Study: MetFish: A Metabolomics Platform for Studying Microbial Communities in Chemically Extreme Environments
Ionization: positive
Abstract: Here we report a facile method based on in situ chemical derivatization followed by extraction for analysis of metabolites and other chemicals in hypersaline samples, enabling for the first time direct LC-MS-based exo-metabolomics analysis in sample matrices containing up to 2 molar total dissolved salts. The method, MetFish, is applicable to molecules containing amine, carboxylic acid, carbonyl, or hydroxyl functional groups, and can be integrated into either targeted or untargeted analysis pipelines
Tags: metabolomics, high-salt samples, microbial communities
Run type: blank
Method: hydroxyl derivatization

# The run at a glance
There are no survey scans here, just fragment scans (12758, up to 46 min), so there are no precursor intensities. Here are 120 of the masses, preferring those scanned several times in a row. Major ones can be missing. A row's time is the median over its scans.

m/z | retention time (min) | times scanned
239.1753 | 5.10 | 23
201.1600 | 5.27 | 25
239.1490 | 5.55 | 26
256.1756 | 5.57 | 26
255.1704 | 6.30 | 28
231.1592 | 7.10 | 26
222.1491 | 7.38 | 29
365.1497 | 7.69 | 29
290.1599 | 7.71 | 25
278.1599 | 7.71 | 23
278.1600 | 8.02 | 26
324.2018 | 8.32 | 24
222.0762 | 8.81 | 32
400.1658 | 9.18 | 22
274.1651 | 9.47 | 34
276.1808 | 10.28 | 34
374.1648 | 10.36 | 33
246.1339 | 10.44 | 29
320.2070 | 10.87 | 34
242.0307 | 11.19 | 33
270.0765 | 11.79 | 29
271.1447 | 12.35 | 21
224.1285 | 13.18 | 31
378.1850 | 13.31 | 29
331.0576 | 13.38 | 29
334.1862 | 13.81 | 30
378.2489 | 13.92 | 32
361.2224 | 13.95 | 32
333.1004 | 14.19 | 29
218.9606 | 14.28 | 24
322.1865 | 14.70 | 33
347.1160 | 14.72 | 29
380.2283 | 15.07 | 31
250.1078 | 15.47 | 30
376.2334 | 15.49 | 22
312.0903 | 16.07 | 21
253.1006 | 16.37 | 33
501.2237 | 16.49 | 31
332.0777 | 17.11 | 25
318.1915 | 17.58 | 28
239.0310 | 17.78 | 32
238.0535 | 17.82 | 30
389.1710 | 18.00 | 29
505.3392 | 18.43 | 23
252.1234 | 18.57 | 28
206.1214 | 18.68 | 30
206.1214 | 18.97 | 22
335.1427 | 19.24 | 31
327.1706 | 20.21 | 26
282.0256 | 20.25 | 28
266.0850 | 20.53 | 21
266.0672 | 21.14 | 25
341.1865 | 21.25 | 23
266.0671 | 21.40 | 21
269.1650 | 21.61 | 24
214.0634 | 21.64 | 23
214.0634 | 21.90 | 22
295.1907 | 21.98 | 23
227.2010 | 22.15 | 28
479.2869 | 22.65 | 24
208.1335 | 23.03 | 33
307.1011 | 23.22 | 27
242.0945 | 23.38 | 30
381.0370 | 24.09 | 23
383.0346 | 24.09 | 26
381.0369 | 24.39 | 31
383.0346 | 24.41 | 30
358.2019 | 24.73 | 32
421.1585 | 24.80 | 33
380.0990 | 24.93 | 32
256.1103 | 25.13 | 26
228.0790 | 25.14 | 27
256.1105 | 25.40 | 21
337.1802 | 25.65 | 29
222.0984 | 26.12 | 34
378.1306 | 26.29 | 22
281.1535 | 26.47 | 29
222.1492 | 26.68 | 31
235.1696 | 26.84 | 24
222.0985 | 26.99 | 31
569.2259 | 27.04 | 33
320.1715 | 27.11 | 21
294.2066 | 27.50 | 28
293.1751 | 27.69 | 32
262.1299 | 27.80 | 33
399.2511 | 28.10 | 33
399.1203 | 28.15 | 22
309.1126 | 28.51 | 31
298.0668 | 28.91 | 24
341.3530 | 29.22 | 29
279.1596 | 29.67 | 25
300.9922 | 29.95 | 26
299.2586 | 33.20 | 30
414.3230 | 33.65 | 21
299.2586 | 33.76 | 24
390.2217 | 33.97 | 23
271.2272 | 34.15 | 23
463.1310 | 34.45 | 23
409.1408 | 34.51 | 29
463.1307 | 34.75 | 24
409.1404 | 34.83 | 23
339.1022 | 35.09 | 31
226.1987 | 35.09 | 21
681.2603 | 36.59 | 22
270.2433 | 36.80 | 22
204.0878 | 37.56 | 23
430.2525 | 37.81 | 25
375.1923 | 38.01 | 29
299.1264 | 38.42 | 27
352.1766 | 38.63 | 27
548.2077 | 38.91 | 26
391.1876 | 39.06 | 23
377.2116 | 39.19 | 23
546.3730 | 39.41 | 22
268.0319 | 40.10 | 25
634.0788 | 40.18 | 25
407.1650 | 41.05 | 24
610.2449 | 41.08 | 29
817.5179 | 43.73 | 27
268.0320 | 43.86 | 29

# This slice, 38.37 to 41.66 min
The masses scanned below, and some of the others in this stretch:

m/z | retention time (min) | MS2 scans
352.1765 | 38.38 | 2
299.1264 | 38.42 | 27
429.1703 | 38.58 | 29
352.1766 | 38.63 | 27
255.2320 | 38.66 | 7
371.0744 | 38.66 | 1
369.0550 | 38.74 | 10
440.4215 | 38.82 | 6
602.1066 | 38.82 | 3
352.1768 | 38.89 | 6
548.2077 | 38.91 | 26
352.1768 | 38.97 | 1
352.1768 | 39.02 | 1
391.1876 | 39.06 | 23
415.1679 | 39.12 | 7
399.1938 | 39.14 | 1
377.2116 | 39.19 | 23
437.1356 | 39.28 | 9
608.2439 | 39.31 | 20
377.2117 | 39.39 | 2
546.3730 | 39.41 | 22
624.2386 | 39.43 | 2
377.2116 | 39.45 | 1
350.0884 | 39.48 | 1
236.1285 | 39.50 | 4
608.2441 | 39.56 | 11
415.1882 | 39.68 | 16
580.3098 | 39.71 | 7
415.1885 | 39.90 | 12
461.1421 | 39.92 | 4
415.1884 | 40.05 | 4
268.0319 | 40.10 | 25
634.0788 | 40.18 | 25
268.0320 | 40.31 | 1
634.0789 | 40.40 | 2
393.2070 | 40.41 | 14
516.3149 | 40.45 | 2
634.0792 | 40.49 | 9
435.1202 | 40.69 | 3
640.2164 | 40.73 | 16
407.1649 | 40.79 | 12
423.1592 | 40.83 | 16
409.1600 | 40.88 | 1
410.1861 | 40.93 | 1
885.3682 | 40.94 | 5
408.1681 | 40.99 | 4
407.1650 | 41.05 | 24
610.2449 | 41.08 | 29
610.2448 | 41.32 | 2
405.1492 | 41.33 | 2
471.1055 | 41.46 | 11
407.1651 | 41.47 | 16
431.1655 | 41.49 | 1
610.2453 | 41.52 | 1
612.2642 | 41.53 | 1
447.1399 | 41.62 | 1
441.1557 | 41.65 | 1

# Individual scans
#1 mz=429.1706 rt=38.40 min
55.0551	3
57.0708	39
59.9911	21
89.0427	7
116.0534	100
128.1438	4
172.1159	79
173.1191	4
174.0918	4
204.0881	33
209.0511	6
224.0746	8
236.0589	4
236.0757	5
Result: Small ions: 57.0708 C4H9+. Tentative formulas, best first: C19H29N2O7S+, score 0.11. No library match.

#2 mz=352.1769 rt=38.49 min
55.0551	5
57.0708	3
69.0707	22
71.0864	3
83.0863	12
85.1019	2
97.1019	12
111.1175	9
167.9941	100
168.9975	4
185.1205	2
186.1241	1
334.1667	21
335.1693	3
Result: Tentatively 1-(1,3-benzothiazol-2-ylsulfanyl)dodecan-2-ol, CCCCCCCCCCC(O)CSc1nc2ccccc2s1 or a related isomer (C19H29NOS2, [M+H]+).
Ranked candidates for C19H29NOS2 [M+H]+: 1-(1,3-benzothiazol-2-ylsulfanyl)dodecan-2-ol, CCCCCCCCCCC(O)CSc1nc2ccccc2s1 (29%) | CCCCCCCCCC(C)(O)CSc1nc2ccccc2s1 (in silico) (3%) | something else (68%)
Peak formulas, by exact mass: 334.1667: C19H28NS2+ (loss of H2O) | 167.9941: C7H6NS2+ | 111.1175: C8H15+ | 97.1019: C7H13+ | 83.0863: C6H11+ | 69.0707: C5H9+ | 55.0551: C4H7+

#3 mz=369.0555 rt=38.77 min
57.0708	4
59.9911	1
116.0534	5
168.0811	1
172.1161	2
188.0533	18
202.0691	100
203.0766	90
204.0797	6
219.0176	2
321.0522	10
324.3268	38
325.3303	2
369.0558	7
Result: Ion C19H17N2S3+, likely [M+H]+ of C19H16N2S3; structure open.
Peak formulas, by exact mass: 369.0558: precursor | 321.0522: C18H13N2S2+ (loss of CH4S) | 203.0766: C12H13NS+• | 202.0691: C12H12NS+ | 188.0533: C11H10NS+ | 116.0534: C5H10NS+

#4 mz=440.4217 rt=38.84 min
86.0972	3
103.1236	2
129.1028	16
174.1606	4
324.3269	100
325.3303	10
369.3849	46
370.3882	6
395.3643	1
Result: Tentative formulas, best first: C26H54N3O2+, score 0.77. Top candidate: [M+H]+ of C26H53N3O2. If C26H54N3O2+: fragments: 369.3849 C23H49N2O+, 324.3269 C21H42NO+, 129.1028 C6H13N2O+. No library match.

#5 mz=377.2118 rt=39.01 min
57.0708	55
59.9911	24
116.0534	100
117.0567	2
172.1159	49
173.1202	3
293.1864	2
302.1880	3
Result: Ion formula probably C18H37N2S3+.
Peak formulas, by exact mass: 172.1159: C9H18NS+ | 116.0534: C5H10NS+ | 59.9911: CH2NS+ | 57.0708: C4H9+

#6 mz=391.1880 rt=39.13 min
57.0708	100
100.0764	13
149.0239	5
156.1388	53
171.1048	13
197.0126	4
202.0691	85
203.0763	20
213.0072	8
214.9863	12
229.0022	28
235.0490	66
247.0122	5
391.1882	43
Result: Likely metal adduct ion.

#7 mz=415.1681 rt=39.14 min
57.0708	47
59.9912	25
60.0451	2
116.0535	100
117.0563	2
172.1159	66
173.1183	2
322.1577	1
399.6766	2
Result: Small ions: 57.0708 C4H9+. Tentative formulas, best first: C22H27N2O4S+, score 0.11. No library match.

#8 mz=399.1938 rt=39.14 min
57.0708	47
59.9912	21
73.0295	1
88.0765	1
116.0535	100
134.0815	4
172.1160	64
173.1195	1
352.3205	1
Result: Ion formula probably C18H36N2NaS3+.
Ranked candidates for C18H36N2S3 [M+Na]+: dibutylcarbamothioyl N,N-dibutylcarbamodithioate, CCCCN(CCCC)C(=S)SC(=S)N(CCCC)CCCC (30%) | something else (70%)
Peak formulas, by exact mass: 172.1160: C9H18NS+ | 116.0535: C5H10NS+ | 59.9912: CH2NS+ | 57.0708: C4H9+

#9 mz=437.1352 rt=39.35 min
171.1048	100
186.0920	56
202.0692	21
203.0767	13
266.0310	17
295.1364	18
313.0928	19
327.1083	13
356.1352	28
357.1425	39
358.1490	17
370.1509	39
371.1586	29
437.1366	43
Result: Ion C24H25N2O2S2+, likely [M+H]+ of C24H24N2O2S2; structure open. A better scan would help confirm this.
Ranked candidates for C24H24N2O2S2 [M+H]+: CN(C)c1cccc2c(SS(=O)(=O)c3cccc4c(N(C)C)cccc34)cccc12 (in silico) (11%) | something else (89%)
Peak formulas, by exact mass: 437.1366: precursor | 371.1586: C24H23N2S+ (loss of H2O2S) | 370.1509: C24H22N2S+• | 356.1352: C23H20N2S+• | 327.1083: C22H17NS+• | 313.0928: C21H15NS+• | 295.1364: C22H17N+• | 266.0310: C12H12NO2S2+ | 203.0767: C12H13NS+• | 202.0692: C12H12NS+ | 186.0920: C12H12NO+ | 171.1048: C12H13N+•

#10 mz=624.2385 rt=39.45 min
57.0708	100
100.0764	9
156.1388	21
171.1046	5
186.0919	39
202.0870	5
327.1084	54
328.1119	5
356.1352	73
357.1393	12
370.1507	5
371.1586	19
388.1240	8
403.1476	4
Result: Small ions: 100.0764 C5H10NO+, 57.0708 C4H9+. No formula scored well. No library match.

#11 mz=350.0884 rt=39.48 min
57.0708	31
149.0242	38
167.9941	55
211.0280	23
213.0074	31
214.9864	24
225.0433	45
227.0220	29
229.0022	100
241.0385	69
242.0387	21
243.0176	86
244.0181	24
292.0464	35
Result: Small ions: 57.0708 C4H9+. No formula scored well. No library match.

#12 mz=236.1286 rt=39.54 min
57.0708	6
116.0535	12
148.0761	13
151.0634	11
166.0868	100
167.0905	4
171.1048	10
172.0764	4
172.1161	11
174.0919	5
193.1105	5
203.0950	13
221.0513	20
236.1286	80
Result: Ion C13H18NO3+, likely [M+H]+ of C13H17NO3; structure open.
Ranked candidates for C13H17NO3 [M+H]+: CN(C)c1ccc(C(=O)OCC=CCO)cc1 (in silico) (9%) | CC(=O)C(C)OC(=O)c1ccc(N(C)C)cc1 (in silico) (3%) | something else (88%)
Peak formulas, by exact mass: 236.1286: precursor | 203.0950: C12H13NO2+• | 174.0919: C11H12NO+ (loss of C2H6O2) | 166.0868: C9H12NO2+ (loss of C4H6O) | 151.0634: C8H9NO2+• | 148.0761: C9H10NO+ (loss of C4H8O2) | 57.0708: C4H9+

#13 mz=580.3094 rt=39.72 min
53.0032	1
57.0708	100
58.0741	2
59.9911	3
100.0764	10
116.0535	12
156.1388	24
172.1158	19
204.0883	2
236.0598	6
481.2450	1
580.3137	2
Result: Small ions: 100.0764 C5H10NO+, 57.0708 C4H9+. No formula scored well. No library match.

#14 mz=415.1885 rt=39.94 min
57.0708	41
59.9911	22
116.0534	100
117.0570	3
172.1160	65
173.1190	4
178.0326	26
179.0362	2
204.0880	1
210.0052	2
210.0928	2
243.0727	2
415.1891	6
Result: Ion C18H36N2NaOS3+, likely [M+Na]+ of C18H36N2OS3; structure open. This ion alone may not settle the call.
Peak formulas, by exact mass: 415.1891: precursor | 172.1160: C9H18NS+ | 116.0534: C5H10NS+ | 59.9911: CH2NS+ | 57.0708: C4H9+

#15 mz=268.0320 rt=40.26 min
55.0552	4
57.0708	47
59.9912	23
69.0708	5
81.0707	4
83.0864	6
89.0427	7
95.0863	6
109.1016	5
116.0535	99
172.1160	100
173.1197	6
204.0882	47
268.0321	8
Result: Small ions: 57.0708 C4H9+. No formula scored well. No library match.

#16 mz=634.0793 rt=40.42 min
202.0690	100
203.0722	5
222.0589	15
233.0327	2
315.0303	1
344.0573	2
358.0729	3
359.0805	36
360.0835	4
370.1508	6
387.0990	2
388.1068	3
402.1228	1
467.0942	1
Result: No formula scored well. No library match.

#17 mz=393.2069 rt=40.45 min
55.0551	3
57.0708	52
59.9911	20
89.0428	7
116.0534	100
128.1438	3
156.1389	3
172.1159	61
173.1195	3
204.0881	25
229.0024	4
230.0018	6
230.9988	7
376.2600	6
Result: Ion C18H37N2OS3+, likely [M+H]+ of C18H36N2OS3; structure open.
Ranked candidates for C18H36N2OS3 [M+H]+: CCCCN(CCCC)C(=O)SSC(=S)N(CCCC)CCCC (in silico) (16%) | CCCCN(CCCC)C(=S)S(=O)C(=S)N(CCCC)CCCC (in silico) (3%) | something else (81%)
Peak formulas, by exact mass: 204.0881: C9H18NS2+ | 172.1159: C9H18NS+ | 116.0534: C5H10NS+ | 89.0428: C4H9S+ | 59.9911: CH2NS+ | 57.0708: C4H9+

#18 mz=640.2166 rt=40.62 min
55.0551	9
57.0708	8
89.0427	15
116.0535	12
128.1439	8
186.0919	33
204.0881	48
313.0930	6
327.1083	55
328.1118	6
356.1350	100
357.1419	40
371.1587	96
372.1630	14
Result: Small ions: 128.1439 C8H18N+, 57.0708 C4H9+, 55.0551 C4H7+. No formula scored well. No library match.

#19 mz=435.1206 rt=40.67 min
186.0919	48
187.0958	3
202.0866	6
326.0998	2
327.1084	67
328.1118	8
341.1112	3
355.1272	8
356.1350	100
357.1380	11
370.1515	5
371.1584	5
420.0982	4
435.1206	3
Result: Tentative formulas, best first: C18H24N2NaO7S+, score 0.12. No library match.

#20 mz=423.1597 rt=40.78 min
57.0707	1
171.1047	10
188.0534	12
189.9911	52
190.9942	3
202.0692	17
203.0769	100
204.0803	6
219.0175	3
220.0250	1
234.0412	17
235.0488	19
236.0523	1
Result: Tentative formulas, best first: C20H27N2O6S+, score 0.41. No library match.

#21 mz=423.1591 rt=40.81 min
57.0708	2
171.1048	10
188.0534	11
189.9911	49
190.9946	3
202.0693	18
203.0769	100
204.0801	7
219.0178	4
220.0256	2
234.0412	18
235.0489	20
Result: Tentative formulas, best first: C20H27N2O6S+, score 0.46. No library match.

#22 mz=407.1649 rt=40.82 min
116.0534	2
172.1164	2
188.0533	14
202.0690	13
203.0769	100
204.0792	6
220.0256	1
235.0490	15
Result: Tentative formulas, best first: C20H27N2O5S+, score 0.34. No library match.

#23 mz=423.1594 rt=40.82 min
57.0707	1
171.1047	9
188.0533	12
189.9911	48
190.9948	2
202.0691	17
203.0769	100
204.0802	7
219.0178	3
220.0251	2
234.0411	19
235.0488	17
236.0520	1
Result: Tentative formulas, best first: C20H27N2O6S+, score 0.45. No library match.

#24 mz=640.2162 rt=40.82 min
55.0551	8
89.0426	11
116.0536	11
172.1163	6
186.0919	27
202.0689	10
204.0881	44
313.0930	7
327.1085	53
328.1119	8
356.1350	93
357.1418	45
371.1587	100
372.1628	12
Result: Small ions: 55.0551 C4H7+. No formula scored well. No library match.

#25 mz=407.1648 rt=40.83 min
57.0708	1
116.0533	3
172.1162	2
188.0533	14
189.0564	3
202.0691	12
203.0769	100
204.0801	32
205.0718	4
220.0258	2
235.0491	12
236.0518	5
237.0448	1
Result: Tentative formulas, best first: C20H27N2O5S+, score 0.19. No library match.

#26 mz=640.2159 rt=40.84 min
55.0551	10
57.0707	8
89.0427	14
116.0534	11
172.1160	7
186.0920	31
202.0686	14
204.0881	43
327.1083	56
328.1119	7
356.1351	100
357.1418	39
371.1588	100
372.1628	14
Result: Small ions: 57.0707 C4H9+, 55.0551 C4H7+. No formula scored well. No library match.

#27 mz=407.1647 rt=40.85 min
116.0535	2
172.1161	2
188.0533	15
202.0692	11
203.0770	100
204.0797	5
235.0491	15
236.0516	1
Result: Tentative formulas, best first: C20H27N2O5S+, score 0.50. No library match.

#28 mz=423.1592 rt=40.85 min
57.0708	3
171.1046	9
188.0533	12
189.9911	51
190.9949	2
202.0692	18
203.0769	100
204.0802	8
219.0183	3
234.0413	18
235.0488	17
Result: Ion formula probably C24H27N2OS2+. This ion alone may not settle the call.
Peak formulas, by exact mass: 235.0488: C12H13NS2+• | 234.0413: C12H12NS2+ | 203.0769: C12H13NS+• | 202.0692: C12H12NS+ | 189.9911: C10H6S2+• | 188.0533: C11H10NS+

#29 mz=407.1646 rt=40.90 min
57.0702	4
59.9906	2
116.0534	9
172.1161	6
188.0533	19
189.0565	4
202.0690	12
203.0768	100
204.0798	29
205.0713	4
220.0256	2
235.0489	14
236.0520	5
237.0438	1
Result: Tentative formulas, best first: C20H27N2O5S+, score 0.53. Top candidate: [M+H]+ of C20H26N2O5S. If C20H27N2O5S+: fragment formulas: 202.0690 C12H12NS+, 188.0533 C11H10NS+, 172.1161 C9H18NS+, 116.0534 C5H10NS+, 57.0702 C4H9+. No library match.

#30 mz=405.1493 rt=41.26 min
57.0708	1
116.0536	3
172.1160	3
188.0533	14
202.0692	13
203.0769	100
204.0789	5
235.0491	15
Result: Possibly a dimer of the ion at 203.0769. Losses from the precursor: C8H13NO5 to 202.0692. Tentative formulas, best first: C20H25N2O5S+, score 0.34. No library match.

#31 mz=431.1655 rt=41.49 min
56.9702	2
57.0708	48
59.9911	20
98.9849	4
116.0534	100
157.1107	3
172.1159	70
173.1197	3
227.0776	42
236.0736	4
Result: Small ions: 57.0708 C4H9+. Tentative formulas, best first: C22H27N2O5S+, score 0.25. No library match.

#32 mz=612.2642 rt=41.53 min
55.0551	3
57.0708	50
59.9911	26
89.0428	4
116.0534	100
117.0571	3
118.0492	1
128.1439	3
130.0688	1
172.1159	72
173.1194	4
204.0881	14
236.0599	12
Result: Tentative formulas, best first: C33H42NO8S+, score 0.56. Top candidate: [M+H]+ of C33H41NO8S. If C33H42NO8S+: assigned ions: 236.0599 C8H14NO5S+, 204.0881 C8H14NO5+, 172.1159 C9H18NS+, 116.0534 C5H10NS+, 89.0428 C4H9S+, 59.9911 CH2NS+, 57.0708 C4H9+. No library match.

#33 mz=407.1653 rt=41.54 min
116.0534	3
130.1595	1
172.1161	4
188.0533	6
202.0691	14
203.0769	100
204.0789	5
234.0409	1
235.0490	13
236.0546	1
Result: Tentative formulas, best first: C20H27N2O5S+, score 0.21. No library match.

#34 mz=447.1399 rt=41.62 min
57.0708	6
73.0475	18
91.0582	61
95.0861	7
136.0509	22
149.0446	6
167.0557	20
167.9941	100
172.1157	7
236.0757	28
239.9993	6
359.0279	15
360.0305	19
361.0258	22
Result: Small ions: 95.0861 C7H11+, 57.0708 C4H9+. No formula scored well. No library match.

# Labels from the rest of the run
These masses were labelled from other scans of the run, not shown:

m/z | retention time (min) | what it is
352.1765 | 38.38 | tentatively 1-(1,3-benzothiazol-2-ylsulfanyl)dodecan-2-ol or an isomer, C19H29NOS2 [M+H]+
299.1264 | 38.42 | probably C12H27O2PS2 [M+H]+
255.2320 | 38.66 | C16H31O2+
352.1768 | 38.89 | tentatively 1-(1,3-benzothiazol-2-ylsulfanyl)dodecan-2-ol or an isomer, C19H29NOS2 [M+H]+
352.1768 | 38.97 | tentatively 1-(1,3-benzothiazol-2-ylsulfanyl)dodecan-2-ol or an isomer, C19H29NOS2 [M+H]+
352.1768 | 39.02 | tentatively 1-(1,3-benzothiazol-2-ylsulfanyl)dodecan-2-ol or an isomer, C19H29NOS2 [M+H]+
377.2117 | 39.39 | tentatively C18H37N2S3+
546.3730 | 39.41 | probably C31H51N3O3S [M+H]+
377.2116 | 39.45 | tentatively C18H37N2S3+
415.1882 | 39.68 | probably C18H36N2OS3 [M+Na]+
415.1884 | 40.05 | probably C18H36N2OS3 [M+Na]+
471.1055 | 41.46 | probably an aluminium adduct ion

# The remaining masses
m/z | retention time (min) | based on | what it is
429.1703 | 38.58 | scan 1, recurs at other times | unknown (perhaps background, or a peak's tail)
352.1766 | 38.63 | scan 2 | tentatively 1-(1,3-benzothiazol-2-ylsulfanyl)dodecan-2-ol or an isomer, C19H29NOS2 [M+H]+
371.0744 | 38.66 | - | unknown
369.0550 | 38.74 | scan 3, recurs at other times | probably C19H16N2S3 [M+H]+ (perhaps background, or a peak's tail)
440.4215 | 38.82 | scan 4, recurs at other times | unknown (perhaps background, or a peak's tail)
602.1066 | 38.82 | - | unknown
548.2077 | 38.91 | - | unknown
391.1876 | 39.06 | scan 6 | probably a metal adduct ion
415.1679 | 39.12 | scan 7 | unknown
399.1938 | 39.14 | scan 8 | tentatively C18H36N2NaS3+
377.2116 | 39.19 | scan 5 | tentatively C18H37N2S3+
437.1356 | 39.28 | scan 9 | probably C24H24N2O2S2 [M+H]+
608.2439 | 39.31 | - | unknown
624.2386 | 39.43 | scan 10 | unknown
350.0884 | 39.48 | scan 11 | unknown
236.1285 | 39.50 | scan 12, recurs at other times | probably C13H17NO3 [M+H]+ (perhaps background, or a peak's tail)
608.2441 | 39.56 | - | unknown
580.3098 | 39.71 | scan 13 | unknown
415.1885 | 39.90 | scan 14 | probably C18H36N2OS3 [M+Na]+
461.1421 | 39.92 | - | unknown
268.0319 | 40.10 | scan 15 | unknown
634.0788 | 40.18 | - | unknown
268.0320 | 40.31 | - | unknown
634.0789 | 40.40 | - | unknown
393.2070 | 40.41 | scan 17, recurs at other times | probably C18H36N2OS3 [M+H]+ (perhaps background, or a peak's tail)
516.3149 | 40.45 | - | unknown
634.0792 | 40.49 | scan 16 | unknown
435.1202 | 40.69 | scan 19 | unknown
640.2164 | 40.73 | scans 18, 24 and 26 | unknown
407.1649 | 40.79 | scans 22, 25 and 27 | unknown
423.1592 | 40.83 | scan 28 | tentatively C24H27N2OS2+
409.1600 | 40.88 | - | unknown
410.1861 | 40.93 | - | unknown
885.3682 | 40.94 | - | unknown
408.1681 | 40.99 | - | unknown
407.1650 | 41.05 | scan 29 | unknown
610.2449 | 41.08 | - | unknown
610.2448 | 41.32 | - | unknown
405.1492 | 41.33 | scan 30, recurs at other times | unknown (perhaps background, or a peak's tail)
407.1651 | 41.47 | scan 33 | unknown
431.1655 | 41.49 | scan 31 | unknown
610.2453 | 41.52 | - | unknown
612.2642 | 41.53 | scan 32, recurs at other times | unknown (perhaps background, or a peak's tail)
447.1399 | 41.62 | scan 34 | unknown
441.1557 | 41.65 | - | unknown